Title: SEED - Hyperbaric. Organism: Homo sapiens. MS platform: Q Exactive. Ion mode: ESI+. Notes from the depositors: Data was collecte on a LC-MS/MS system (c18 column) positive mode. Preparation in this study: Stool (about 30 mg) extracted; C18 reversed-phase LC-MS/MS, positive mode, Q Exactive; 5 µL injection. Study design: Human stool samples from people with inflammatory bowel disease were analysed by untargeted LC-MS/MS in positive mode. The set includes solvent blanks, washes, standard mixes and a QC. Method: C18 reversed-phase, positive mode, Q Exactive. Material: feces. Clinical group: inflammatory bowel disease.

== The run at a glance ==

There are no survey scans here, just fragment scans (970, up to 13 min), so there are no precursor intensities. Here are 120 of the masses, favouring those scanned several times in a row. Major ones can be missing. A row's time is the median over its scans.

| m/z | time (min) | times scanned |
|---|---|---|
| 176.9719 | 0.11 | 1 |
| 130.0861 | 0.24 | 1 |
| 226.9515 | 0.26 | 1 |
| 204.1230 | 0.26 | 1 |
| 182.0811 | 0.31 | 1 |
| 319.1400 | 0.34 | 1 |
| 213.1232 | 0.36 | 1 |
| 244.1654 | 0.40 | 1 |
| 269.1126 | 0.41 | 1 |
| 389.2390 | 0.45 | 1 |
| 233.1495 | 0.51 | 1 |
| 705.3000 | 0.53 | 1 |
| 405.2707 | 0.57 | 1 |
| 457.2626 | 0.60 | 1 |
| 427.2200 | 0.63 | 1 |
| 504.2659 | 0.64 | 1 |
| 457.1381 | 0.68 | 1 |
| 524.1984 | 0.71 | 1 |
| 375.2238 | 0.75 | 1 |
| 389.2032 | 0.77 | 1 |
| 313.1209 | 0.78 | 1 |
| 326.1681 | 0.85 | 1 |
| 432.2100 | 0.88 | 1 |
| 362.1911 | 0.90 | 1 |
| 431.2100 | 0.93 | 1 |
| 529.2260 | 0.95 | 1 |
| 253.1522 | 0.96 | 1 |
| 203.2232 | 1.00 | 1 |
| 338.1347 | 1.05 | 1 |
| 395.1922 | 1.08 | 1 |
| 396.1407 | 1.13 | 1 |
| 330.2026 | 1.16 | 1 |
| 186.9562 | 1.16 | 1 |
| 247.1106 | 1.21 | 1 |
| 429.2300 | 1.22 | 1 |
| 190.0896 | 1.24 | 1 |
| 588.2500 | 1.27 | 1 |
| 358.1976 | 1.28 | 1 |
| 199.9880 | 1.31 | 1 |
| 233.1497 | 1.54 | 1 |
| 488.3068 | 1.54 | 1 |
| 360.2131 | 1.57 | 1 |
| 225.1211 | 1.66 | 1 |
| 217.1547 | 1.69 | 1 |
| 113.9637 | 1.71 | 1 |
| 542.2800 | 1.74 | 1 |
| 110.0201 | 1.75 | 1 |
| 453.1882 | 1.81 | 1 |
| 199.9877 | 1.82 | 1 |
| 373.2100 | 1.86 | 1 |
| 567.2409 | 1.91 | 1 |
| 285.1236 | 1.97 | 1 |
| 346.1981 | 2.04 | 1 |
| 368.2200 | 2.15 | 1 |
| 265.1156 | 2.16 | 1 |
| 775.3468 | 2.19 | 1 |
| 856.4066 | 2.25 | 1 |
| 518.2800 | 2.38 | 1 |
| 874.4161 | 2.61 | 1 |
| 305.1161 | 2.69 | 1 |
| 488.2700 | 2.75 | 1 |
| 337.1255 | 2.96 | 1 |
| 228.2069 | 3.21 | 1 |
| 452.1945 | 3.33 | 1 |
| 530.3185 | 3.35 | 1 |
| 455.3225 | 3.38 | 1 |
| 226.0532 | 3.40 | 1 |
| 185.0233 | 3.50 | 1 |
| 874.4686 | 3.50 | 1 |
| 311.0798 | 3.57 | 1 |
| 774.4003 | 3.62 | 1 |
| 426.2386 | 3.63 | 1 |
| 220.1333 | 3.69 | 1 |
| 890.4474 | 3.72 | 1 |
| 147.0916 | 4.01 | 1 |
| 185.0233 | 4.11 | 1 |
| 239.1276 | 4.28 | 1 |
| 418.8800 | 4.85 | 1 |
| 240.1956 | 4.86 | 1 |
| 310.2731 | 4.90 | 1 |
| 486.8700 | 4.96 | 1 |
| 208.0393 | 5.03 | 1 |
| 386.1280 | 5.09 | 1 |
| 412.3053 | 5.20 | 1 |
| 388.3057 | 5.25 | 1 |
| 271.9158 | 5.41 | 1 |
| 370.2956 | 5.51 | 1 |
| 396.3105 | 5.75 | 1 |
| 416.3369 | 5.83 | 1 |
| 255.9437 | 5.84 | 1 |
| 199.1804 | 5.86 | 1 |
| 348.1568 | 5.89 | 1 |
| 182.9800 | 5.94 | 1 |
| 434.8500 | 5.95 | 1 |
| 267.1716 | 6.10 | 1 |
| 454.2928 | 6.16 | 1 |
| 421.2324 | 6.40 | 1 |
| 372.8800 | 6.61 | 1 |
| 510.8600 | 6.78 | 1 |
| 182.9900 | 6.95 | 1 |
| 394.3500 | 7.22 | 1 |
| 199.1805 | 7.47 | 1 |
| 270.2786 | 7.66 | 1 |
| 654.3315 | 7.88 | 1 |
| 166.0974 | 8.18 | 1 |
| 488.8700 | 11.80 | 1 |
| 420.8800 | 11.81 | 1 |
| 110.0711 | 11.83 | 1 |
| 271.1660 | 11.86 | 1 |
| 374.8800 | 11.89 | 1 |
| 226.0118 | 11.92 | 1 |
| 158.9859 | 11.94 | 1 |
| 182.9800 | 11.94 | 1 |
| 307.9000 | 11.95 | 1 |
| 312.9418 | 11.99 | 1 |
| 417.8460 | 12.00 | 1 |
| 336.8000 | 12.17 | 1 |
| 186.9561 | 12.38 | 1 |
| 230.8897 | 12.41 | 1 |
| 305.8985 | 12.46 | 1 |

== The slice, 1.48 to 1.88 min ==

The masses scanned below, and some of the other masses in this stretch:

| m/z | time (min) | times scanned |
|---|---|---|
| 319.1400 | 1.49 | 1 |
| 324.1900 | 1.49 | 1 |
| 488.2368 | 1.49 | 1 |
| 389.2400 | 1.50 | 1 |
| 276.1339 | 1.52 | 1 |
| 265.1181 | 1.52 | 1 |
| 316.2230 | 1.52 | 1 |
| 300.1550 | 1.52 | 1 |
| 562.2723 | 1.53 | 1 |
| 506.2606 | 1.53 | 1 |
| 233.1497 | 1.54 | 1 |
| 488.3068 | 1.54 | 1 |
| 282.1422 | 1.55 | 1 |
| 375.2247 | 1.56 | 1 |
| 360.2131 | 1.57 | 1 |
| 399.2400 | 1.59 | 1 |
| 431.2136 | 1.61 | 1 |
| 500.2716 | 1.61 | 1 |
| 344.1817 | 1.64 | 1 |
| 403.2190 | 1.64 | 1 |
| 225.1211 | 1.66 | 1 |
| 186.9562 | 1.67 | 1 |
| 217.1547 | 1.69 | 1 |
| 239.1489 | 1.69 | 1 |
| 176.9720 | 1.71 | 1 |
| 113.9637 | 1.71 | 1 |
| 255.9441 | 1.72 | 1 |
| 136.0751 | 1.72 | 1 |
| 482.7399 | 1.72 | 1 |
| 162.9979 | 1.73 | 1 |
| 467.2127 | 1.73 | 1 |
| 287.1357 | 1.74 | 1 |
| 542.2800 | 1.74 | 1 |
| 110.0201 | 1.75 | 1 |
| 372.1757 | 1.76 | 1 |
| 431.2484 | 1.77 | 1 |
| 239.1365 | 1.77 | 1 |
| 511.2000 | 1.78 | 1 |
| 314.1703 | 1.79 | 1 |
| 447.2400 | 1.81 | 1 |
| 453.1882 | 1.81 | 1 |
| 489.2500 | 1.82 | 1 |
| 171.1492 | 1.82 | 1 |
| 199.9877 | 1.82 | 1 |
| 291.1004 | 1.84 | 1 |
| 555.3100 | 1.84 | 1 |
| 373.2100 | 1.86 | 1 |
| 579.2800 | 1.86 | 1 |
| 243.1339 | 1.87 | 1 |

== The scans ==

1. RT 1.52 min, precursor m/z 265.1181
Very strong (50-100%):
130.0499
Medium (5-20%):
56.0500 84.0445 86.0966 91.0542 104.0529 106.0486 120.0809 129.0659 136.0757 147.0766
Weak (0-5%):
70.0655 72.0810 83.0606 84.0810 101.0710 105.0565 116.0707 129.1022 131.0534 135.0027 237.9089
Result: Level 3: C13H16N2O4 | [M+H]+ | Phenylacetylglutamine or isomer | NC(=O)CCC(NC(=O)Cc1ccccc1)C(=O)O. Compound class: Carboxylic acids and derivatives.
Peaks:
- 83.0606: C4H7N2+ loss of C9H10O4
- 84.0445: C4H6NO+ loss of C9H11NO3
- 91.0542: C7H7+ loss of C6H10N2O4
- 101.0710: C4H9N2O+ loss of C9H8O3
- 129.0659: C5H9N2O2+ loss of C8H8O2
- 130.0499: C5H8NO3+ loss of C8H9NO
- 136.0757: C8H10NO+ loss of C5H7NO3
- 147.0766: C5H11N2O3+ loss of C8H6O

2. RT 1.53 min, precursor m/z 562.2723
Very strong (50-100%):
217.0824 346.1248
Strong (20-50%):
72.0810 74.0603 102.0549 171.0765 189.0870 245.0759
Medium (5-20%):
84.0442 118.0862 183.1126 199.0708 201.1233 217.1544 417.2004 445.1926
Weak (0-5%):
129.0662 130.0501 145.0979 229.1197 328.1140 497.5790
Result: Ion C23H40N5O11+, likely [M+H]+ of C23H39N5O11; structure open. Estimated probability 0.99. Class: Polypeptides.
Chance of each structure for C23H39N5O11 [M+H]+:
- 14% CC(C)C(NC(=O)C(NC(=O)C(CCC(=O)O)NC(=O)C(CC(=O)O)NC(=O)C(N)C(C)O)C(C)C)C(=O)O (in silico)
- 3% CC(C)C(NC(=O)C(NC(=O)C(CCC(=O)O)NC(=O)C(CCC(=O)O)NC(=O)C(N)CO)C(C)C)C(=O)O (in silico)
- 83% none of these
Peaks:
- 72.0810: C4H10N+
- 74.0603: C3H8NO+
- 84.0442: C4H6NO+
- 102.0549: C4H8NO2+
- 118.0862: C5H12NO2+
- 129.0662: C5H9N2O2+
- 171.0765: C7H11N2O3+
- 183.1126: C9H15N2O2+
- 189.0870: C7H13N2O4+
- 199.0708: C8H11N2O4+
- 201.1233: C9H17N2O3+
- 217.0824: C8H13N2O5+
- 217.1544: C10H21N2O3+
- 328.1140: C13H18N3O7+
- 346.1248: C13H20N3O8+
- 445.1926: C18H29N4O9+ loss of C5H11NO2

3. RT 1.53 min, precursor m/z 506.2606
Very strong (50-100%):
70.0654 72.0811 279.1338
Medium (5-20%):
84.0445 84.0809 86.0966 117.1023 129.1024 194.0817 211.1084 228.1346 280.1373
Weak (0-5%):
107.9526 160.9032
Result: Ion C24H36N5O7+, likely [M+H]+ of C24H35N5O7; structure open. Estimated probability 0.98. Class: Carboxylic acids and derivatives.
Chance of each structure for C24H35N5O7 [M+H]+:
- 12% CC(C)C(N)C(=O)NC(CCC(N)=O)C(=O)N1CCCC1C(=O)NC(Cc1ccc(O)cc1)C(=O)O (in silico)
- 88% none of these
Peaks:
- 70.0654: C4H8N+
- 72.0811: C4H10N+
- 84.0445: C4H6NO+
- 84.0809: C5H10N+
- 86.0966: C5H12N+
- 117.1023: C5H13N2O+
- 129.1024: C6H13N2O+
- 194.0817: C10H12NO3+
- 211.1084: C10H15N2O3+
- 228.1346: C10H18N3O3+
- 279.1338: C14H19N2O4+

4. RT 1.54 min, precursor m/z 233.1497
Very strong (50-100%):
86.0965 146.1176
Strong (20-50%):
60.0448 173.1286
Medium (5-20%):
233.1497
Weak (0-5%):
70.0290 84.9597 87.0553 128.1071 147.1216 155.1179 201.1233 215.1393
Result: Composition C10H21N2O4+; not identified further. Estimated probability 1.00. Class: Carboxylic acids and derivatives.
Peaks:
- 60.0448: C2H6NO+ loss of C8H15NO3
- 70.0290: C3H4NO+ loss of C7H17NO3
- 86.0965: C5H12N+ loss of C5H9NO4
- 87.0553: C3H7N2O+ loss of C7H14O3
- 146.1176: C7H16NO2+ loss of C3H5NO2
- 173.1286: C8H17N2O2+ loss of C2H4O2
- 233.1497: C10H21N2O4+ precursor

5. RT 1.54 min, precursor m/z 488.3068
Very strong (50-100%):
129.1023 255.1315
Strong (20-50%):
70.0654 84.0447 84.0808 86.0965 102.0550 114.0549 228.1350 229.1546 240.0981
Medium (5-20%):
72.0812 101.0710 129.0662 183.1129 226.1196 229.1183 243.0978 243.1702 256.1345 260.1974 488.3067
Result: Ion formula probably C22H42N5O7+. Estimated probability 0.56.
Peaks:
- 70.0654: C4H8N+
- 72.0812: C4H10N+
- 84.0447: C4H6NO+
- 84.0808: C5H10N+
- 86.0965: C5H12N+
- 101.0710: C4H9N2O+
- 102.0550: C4H8NO2+
- 114.0549: C5H8NO2+
- 129.0662: C5H9N2O2+
- 129.1023: C6H13N2O+
- 183.1129: C9H15N2O2+
- 226.1196: C10H16N3O3+
- 228.1350: C10H18N3O3+
- 229.1183: C10H17N2O4+
- 229.1546: C11H21N2O3+
- 240.0981: C10H14N3O4+
- 243.0978: C10H15N2O5+
- 243.1702: C12H23N2O3+
- 260.1974: C12H26N3O3+
- 488.3067: C22H42N5O7+ precursor

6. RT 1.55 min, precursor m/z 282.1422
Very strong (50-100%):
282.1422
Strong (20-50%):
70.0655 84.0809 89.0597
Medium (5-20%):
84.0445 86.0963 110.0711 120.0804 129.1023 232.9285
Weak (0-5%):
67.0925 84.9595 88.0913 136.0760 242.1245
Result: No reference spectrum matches. Candidate ion formulas, none certain: C11H21N3NaO4+, score 0.13. Low-mass fragments fit 129.1023 C6H13N2O+, 110.0711 C5H8N3+, 89.0597 C4H9O2+, 86.0963 C5H12N+, 84.0809 C5H10N+, 84.0445 C4H6NO+, 70.0655 C4H8N+. Often a marker: 110.0711 (histidine immonium), 89.0597 (polyethylene glycol unit), 86.0963 (leucine or isoleucine immonium); isomers are possible.

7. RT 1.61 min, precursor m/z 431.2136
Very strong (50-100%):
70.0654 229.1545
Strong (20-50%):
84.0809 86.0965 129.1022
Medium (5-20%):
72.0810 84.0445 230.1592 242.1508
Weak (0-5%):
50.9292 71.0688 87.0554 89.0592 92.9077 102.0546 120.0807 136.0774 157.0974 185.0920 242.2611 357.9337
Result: Ion C18H31N4O8+, likely [M+H]+ of C18H30N4O8; structure open. Estimated probability 0.99.
Peaks:
- 70.0654: C4H8N+
- 72.0810: C4H10N+
- 84.0445: C4H6NO+
- 84.0809: C5H10N+
- 86.0965: C5H12N+
- 129.1022: C6H13N2O+
- 229.1545: C11H21N2O3+
- 242.1508: C11H20N3O3+ loss of C7H11NO5

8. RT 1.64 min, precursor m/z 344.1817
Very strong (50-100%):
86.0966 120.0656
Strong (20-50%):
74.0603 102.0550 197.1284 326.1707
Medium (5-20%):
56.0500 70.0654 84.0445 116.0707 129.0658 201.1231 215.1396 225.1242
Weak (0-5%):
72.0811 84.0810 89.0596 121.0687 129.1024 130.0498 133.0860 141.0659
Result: Composition C15H26N3O6+; not identified further. Estimated probability 1.00.
Peaks:
- 56.0500: C3H6N+
- 70.0654: C4H8N+
- 74.0603: C3H8NO+
- 84.0445: C4H6NO+
- 86.0966: C5H12N+
- 89.0596: C4H9O2+
- 102.0550: C4H8NO2+
- 116.0707: C5H10NO2+
- 120.0656: C4H10NO3+
- 129.0658: C5H9N2O2+
- 141.0659: C6H9N2O2+
- 197.1284: C10H17N2O2+ loss of C5H9NO4
- 201.1231: C9H17N2O3+ loss of C6H9NO3
- 215.1396: C10H19N2O3+ loss of C5H7NO3
- 225.1242: C11H17N2O3+ loss of C4H9NO3
- 326.1707: C15H24N3O5+ loss of H2O

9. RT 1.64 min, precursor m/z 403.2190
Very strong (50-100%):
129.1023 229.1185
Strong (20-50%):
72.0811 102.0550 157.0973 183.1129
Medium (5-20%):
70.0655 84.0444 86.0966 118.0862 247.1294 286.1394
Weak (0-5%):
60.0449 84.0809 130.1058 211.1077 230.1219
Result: Ion C17H31N4O7+, likely [M+H]+ of C17H30N4O7; structure open. Estimated probability 0.99. Class: Polypeptides.
Chance of each structure for C17H30N4O7 [M+H]+:
- 17% CC(C)C(NC(=O)C(CCC(=O)O)NC(=O)C(NC(=O)CN)C(C)C)C(=O)O (in silico)
- 83% none of these
Peaks:
- 70.0655: C4H8N+
- 72.0811: C4H10N+
- 84.0444: C4H6NO+
- 86.0966: C5H12N+
- 102.0550: C4H8NO2+
- 118.0862: C5H12NO2+
- 129.1023: C6H13N2O+
- 157.0973: C7H13N2O2+
- 183.1129: C9H15N2O2+
- 211.1077: C10H15N2O3+ loss of C7H16N2O4
- 229.1185: C10H17N2O4+ loss of C7H14N2O3
- 247.1294: C10H19N2O5+ loss of C7H12N2O2
- 286.1394: C12H20N3O5+ loss of C5H11NO2

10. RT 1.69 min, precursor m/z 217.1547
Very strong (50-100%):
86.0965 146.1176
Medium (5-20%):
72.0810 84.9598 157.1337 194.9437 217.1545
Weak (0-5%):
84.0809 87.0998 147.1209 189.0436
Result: Ion C10H21N2O3+, likely [M+H]+ of C10H20N2O3; structure open. Estimated probability 0.98. Class: Carboxylic acids and derivatives.
Peaks:
- 72.0810: C4H10N+ loss of C6H11NO3
- 86.0965: C5H12N+ loss of C5H9NO3
- 146.1176: C7H16NO2+ loss of C3H5NO
- 157.1337: C8H17N2O+ loss of C2H4O2
- 217.1545: C10H21N2O3+ precursor

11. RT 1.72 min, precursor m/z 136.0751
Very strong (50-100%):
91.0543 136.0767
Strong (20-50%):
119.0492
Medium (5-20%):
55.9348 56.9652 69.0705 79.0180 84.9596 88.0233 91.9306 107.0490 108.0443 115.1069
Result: Composition C8H10NO+; not identified further. Estimated probability 1.00.
Peaks:
- 69.0705: C5H9+ loss of C3HNO
- 79.0180: C5H3O+ loss of C3H7N
- 91.0543: C7H7+ loss of CH3NO
- 107.0490: C7H7O+ loss of CH3N
- 108.0443: C6H6NO+ loss of C2H4
- 119.0492: C8H7O+ loss of NH3
- 136.0767: C8H10NO+ precursor

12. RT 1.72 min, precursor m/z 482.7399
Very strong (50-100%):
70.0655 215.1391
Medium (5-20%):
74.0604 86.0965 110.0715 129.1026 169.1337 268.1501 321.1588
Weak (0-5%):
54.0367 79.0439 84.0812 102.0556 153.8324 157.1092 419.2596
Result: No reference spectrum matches. No confident formula. Low-mass fragments fit 169.1337 C9H17N2O+, 129.1026 C6H13N2O+, 110.0715 C5H8N3+, 86.0965 C5H12N+, 74.0604 C3H8NO+, 70.0655 C4H8N+. Often a marker: 70.0655 (proline immonium); isomers are possible.

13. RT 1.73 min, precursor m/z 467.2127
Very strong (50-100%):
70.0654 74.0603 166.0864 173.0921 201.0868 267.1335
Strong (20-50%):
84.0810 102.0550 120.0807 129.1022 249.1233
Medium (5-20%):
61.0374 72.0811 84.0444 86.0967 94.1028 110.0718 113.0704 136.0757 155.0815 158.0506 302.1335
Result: Ion C21H31N4O8+, likely [M+H]+ of C21H30N4O8; structure open. Estimated probability 0.99. Class: Polypeptides.
Chance of each structure for C21H30N4O8 [M+H]+:
- 46% CC(N)C(=O)NC(CCC(=O)O)C(=O)NC(C(=O)NC(Cc1ccccc1)C(=O)O)C(C)O
- 54% none of these
Peaks:
- 70.0654: C4H8N+
- 72.0811: C4H10N+
- 74.0603: C3H8NO+
- 84.0444: C4H6NO+
- 84.0810: C5H10N+
- 86.0967: C5H12N+
- 102.0550: C4H8NO2+
- 110.0718: C5H8N3+
- 113.0704: C5H9N2O+
- 120.0807: C8H10N+
- 129.1022: C6H13N2O+
- 136.0757: C8H10NO+
- 155.0815: C7H11N2O2+
- 166.0864: C9H12NO2+
- 173.0921: C7H13N2O3+
- 201.0868: C8H13N2O4+
- 249.1233: C13H17N2O3+
- 267.1335: C13H19N2O4+

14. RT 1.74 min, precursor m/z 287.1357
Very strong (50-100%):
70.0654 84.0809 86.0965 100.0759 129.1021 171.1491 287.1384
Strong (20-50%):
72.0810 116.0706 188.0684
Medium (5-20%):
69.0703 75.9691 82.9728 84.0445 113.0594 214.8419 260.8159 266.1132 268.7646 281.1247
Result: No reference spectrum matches. No confident formula. Low-mass fragments fit 129.1021 C6H13N2O+, 116.0706 C5H10NO2+, 113.0594 C6H9O2+, 100.0759 C5H10NO+, 86.0965 C5H12N+, 84.0809 C5H10N+, 84.0445 C4H6NO+, 72.0810 C4H10N+, 70.0654 C4H8N+, 69.0703 C5H9+. Often a marker: 86.0965 (leucine or isoleucine immonium), 84.0809 (lysine or pipecolate immonium), 70.0654 (proline immonium); isomers are possible.

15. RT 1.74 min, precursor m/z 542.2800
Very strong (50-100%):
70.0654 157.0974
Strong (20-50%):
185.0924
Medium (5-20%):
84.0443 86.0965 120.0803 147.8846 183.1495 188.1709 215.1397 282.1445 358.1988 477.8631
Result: Ion C22H41N5NaO9+, likely [M+Na]+ of C22H41N5O9; structure open. Estimated probability 0.85. Class: Carboxylic acids and derivatives. This scan alone may not settle the call.
Chance of each structure for C22H41N5O9 [M+Na]+:
- 11% Seryl-Threonyl-Valyl-Leucyl-Threonine, CC(C)CC(NC(=O)C(NC(=O)C(NC(=O)C(N)CO)C(C)O)C(C)C)C(=O)NC(C(=O)O)C(C)O
- 3% CCC(C)C(NC(=O)C(NC(=O)C(NC(=O)C(N)CO)C(C)O)C(C)C)C(=O)NC(C(=O)O)C(C)O (in silico)
- 86% none of these
Peaks:
- 70.0654: C4H8N+
- 84.0443: C4H6NO+
- 86.0965: C5H12N+
- 120.0803: C8H10N+
- 157.0974: C7H13N2O2+
- 183.1495: C10H19N2O+
- 185.0924: C8H13N2O3+
- 282.1445: C13H20N3O4+
- 358.1988: C19H29NNaO4+ loss of C3H12N4O5

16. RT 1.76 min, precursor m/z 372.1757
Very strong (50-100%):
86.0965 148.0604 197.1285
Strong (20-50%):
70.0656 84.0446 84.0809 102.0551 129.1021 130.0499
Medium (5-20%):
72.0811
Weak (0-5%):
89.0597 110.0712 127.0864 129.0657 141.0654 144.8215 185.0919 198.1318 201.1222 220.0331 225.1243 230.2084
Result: Ion C16H26N3O7+, likely [M+H]+ of C16H25N3O7; structure open. Estimated probability 0.92. Class: Polypeptides.
Chance of each structure:
- 15% CC(C)CC(NC(=O)C1CCC(=O)N1)C(=O)NC(CCC(=O)O)C(=O)O as [M+H]+ (in silico)
- 10% Glu-Leu-Glu, CC(C)CC(NC(=O)C(N)CCC(=O)O)C(=O)NC(CCC(=O)O)C(=O)O as [M+H-H2O]+
- 75% none of these
Peaks:
- 70.0656: C4H8N+
- 72.0811: C4H10N+
- 84.0446: C4H6NO+
- 84.0809: C5H10N+
- 86.0965: C5H12N+
- 102.0551: C4H8NO2+
- 129.0657: C5H9N2O2+
- 129.1021: C6H13N2O+
- 130.0499: C5H8NO3+
- 148.0604: C5H10NO4+
- 197.1285: C10H17N2O2+ loss of C6H9NO5

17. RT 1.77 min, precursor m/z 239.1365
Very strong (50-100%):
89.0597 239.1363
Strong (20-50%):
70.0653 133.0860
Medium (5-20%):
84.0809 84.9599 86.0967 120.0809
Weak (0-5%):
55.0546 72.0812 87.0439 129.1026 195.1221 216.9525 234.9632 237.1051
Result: Ion C10H20N2NaO3+, likely [M+Na]+ of C10H20N2O3; structure open. Estimated probability 0.91. Class: Carboxylic acids and derivatives. This ion alone may not settle the call.
Peaks:
- 55.0546: C4H7+ loss of C6H13N2NaO3
- 70.0653: C4H8N+ loss of C6H12NNaO3
- 72.0812: C4H10N+ loss of C6H10NNaO3
- 84.0809: C5H10N+ loss of C5H10NNaO3
- 86.0967: C5H12N+ loss of C5H8NNaO3
- 87.0439: C4H7O2+ loss of C6H13N2NaO
- 89.0597: C4H9O2+ loss of C6H11N2NaO
- 120.0809: C8H10N+
- 129.1026: C6H13N2O+ loss of C4H7NaO2
- 133.0860: C6H13O3+ loss of C4H7N2Na
- 239.1363: C10H20N2NaO3+ precursor

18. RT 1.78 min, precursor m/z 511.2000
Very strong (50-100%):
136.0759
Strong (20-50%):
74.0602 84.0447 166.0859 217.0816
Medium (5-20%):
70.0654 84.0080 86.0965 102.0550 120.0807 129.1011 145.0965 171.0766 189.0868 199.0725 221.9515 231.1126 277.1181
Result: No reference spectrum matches. No confident formula. Low-mass fragments fit 171.0766 C7H11N2O3+, 136.0759 C8H10NO+, 120.0807 C8H10N+, 102.0550 C4H8NO2+, 86.0965 C5H12N+, 84.0447 C4H6NO+, 84.0080 C3H2NO2+, 74.0602 C3H8NO+, 70.0654 C4H8N+. Often a marker: 136.0759 (tyrosine immonium), 84.0447 (glutamate or glutamine fragment); isomers are possible.

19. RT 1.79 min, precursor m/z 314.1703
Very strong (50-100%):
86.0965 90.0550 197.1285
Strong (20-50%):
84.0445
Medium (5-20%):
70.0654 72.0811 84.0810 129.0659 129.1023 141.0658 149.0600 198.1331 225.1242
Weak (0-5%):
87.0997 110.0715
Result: Composition C14H24N3O5+; not identified further. Estimated probability 1.00.
Peaks:
- 70.0654: C4H8N+
- 72.0811: C4H10N+
- 84.0445: C4H6NO+
- 84.0810: C5H10N+
- 86.0965: C5H12N+
- 90.0550: C3H8NO2+
- 129.0659: C5H9N2O2+ loss of C9H15NO3
- 129.1023: C6H13N2O+ loss of C8H11NO4
- 141.0658: C6H9N2O2+ loss of C8H15NO3
- 149.0600: C9H9O2+ loss of C5H15N3O3
- 197.1285: C10H17N2O2+ loss of C4H7NO3
- 225.1242: C11H17N2O3+ loss of C3H7NO2

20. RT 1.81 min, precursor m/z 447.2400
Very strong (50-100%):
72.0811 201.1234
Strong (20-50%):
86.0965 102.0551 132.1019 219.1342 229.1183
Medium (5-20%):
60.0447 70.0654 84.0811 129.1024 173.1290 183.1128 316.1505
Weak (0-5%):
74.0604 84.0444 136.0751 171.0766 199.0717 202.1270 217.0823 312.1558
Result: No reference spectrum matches. No confident formula. Low-mass fragments fit 173.1290 C8H17N2O2+, 132.1019 C6H14NO2+, 129.1024 C6H13N2O+, 102.0551 C4H8NO2+, 86.0965 C5H12N+, 84.0811 C5H10N+, 72.0811 C4H10N+, 70.0654 C4H8N+, 60.0447 C2H6NO+. Often a marker: 86.0965 (leucine or isoleucine immonium), 84.0811 (lysine or pipecolate immonium), 70.0654 (proline immonium); isomers are possible.

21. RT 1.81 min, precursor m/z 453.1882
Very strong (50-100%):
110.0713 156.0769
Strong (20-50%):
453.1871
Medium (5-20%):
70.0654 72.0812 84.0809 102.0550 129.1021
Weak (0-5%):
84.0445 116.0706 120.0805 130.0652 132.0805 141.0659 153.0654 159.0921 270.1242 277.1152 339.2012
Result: Composition C22H25N6O5+; not identified further. Estimated probability 0.92. Class: Carboxylic acids and derivatives.
Chance of each structure:
- 20% NC(CCC(=O)O)C(=O)NC(Cc1c[nH]c2ccccc12)C(=O)NC(Cc1cnc[nH]1)C(=O)O as [M+H-H2O]+
- 12% O=C1CCC(C(=O)NC(Cc2c[nH]c3ccccc23)C(=O)NC(Cc2cnc[nH]2)C(=O)O)N1 as [M+H]+ (in silico)
- 68% none of these
Peaks:
- 70.0654: C4H8N+
- 72.0812: C4H10N+
- 84.0809: C5H10N+
- 102.0550: C4H8NO2+
- 110.0713: C5H8N3+
- 129.1021: C6H13N2O+
- 156.0769: C6H10N3O2+
- 453.1871: C22H25N6O5+ precursor

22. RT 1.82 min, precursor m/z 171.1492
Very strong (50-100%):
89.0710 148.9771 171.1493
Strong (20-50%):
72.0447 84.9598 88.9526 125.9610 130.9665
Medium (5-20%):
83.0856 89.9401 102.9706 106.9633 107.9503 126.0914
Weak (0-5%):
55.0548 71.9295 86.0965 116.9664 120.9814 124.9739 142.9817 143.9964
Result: Ion formula probably C9H19N2O+. Much of the strong signal is not assigned to this ion.

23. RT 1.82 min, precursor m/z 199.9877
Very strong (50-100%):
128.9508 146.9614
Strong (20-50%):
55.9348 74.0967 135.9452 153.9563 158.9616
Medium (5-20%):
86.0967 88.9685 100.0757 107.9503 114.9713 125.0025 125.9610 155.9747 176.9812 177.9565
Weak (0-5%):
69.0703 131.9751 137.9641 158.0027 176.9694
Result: Likely inorganic or metal-containing ion. Estimated probability 0.80.

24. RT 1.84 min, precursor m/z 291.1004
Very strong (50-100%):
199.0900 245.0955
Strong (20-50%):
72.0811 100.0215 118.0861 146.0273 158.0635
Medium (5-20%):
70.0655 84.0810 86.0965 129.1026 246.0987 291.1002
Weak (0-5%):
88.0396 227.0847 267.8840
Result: Ion C11H19N2O5S+, likely [M+H]+ of C11H18N2O5S; structure open. Estimated probability 0.99. Class: Carboxylic acids and derivatives.
Chance of each structure for C11H18N2O5S [M+H]+:
- 19% CC(C)C(NC(=O)C1CSCC(C(=O)O)N1)C(=O)O (in silico)
- 81% none of these
Peaks:
- 70.0655: C4H8N+
- 72.0811: C4H10N+
- 84.0810: C5H10N+
- 86.0965: C5H12N+
- 100.0215: C4H6NS+ loss of C7H13NO5
- 118.0861: C5H12NO2+ loss of C6H7NO3S
- 129.1026: C6H13N2O+ loss of C5H6O4S
- 146.0273: C5H8NO2S+ loss of C6H11NO3
- 158.0635: C7H12NOS+ loss of C4H7NO4
- 199.0900: C9H15N2OS+ loss of C2H4O4
- 245.0955: C10H17N2O3S+ loss of CH2O2
- 291.1002: C11H19N2O5S+ precursor

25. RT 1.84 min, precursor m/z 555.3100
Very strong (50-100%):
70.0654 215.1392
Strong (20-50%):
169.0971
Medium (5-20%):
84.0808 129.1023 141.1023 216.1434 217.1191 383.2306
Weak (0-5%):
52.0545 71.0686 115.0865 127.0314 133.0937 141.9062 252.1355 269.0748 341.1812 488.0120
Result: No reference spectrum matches. No confident formula. Low-mass fragments fit 169.0971 C8H13N2O2+, 141.1023 C7H13N2O+, 129.1023 C6H13N2O+, 84.0808 C5H10N+, 70.0654 C4H8N+. Often a marker: 70.0654 (proline immonium); isomers are possible.

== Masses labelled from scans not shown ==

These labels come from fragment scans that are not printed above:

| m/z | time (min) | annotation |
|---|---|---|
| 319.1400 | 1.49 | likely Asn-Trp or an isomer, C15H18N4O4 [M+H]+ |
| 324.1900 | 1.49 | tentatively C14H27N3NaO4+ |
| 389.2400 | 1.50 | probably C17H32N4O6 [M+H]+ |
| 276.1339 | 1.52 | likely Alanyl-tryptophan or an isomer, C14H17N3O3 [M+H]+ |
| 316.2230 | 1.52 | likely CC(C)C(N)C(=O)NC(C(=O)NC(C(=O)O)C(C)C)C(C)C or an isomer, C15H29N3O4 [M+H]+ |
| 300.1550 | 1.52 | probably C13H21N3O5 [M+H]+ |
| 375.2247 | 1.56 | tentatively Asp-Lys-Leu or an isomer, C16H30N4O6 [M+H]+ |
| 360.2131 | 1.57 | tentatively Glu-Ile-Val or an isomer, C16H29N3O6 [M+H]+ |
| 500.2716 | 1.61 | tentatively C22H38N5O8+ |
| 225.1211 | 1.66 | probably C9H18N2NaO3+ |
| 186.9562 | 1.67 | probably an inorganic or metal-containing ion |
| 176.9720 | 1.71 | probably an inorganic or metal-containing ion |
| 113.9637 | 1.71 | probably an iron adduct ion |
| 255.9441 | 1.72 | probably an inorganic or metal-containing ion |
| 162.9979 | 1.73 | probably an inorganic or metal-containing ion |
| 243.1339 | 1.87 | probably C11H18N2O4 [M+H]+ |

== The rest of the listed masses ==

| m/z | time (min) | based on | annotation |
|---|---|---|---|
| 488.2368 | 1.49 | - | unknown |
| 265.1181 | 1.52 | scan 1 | tentatively Phenylacetylglutamine or an isomer, C13H16N2O4 [M+H]+ |
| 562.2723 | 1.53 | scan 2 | probably C23H39N5O11 [M+H]+ |
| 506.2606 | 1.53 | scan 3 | probably C24H35N5O7 [M+H]+ |
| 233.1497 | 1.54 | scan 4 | C10H21N2O4+ |
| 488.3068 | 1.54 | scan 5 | tentatively C22H42N5O7+ |
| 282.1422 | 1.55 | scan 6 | unknown |
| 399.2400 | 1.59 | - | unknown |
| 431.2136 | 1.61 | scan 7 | probably C18H30N4O8 [M+H]+ |
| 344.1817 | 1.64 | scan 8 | C15H26N3O6+ |
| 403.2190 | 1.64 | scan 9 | probably C17H30N4O7 [M+H]+ |
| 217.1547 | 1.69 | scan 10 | probably C10H20N2O3 [M+H]+ |
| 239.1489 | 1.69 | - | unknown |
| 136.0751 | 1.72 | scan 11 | C8H10NO+ |
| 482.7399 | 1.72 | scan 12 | unknown |
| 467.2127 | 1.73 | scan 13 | probably C21H30N4O8 [M+H]+ |
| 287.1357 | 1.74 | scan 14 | unknown |
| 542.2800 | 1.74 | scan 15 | probably C22H41N5O9 [M+Na]+ |
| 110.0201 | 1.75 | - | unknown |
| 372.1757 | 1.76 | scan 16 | probably C16H25N3O7 [M+H]+ |
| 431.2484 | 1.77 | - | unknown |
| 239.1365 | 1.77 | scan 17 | probably C10H20N2O3 [M+Na]+ |
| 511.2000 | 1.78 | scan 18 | unknown |
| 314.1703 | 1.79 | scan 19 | C14H24N3O5+ |
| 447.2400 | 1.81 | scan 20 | unknown |
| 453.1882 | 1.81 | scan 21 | C22H25N6O5+ |
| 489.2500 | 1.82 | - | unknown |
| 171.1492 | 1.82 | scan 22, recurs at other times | tentatively C9H19N2O+ (the spectrum may be mixed) (perhaps background, or a peak's tail) |
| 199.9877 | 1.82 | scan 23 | probably an inorganic or metal-containing ion |
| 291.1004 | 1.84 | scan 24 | probably C11H18N2O5S [M+H]+ |
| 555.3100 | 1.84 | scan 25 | unknown |
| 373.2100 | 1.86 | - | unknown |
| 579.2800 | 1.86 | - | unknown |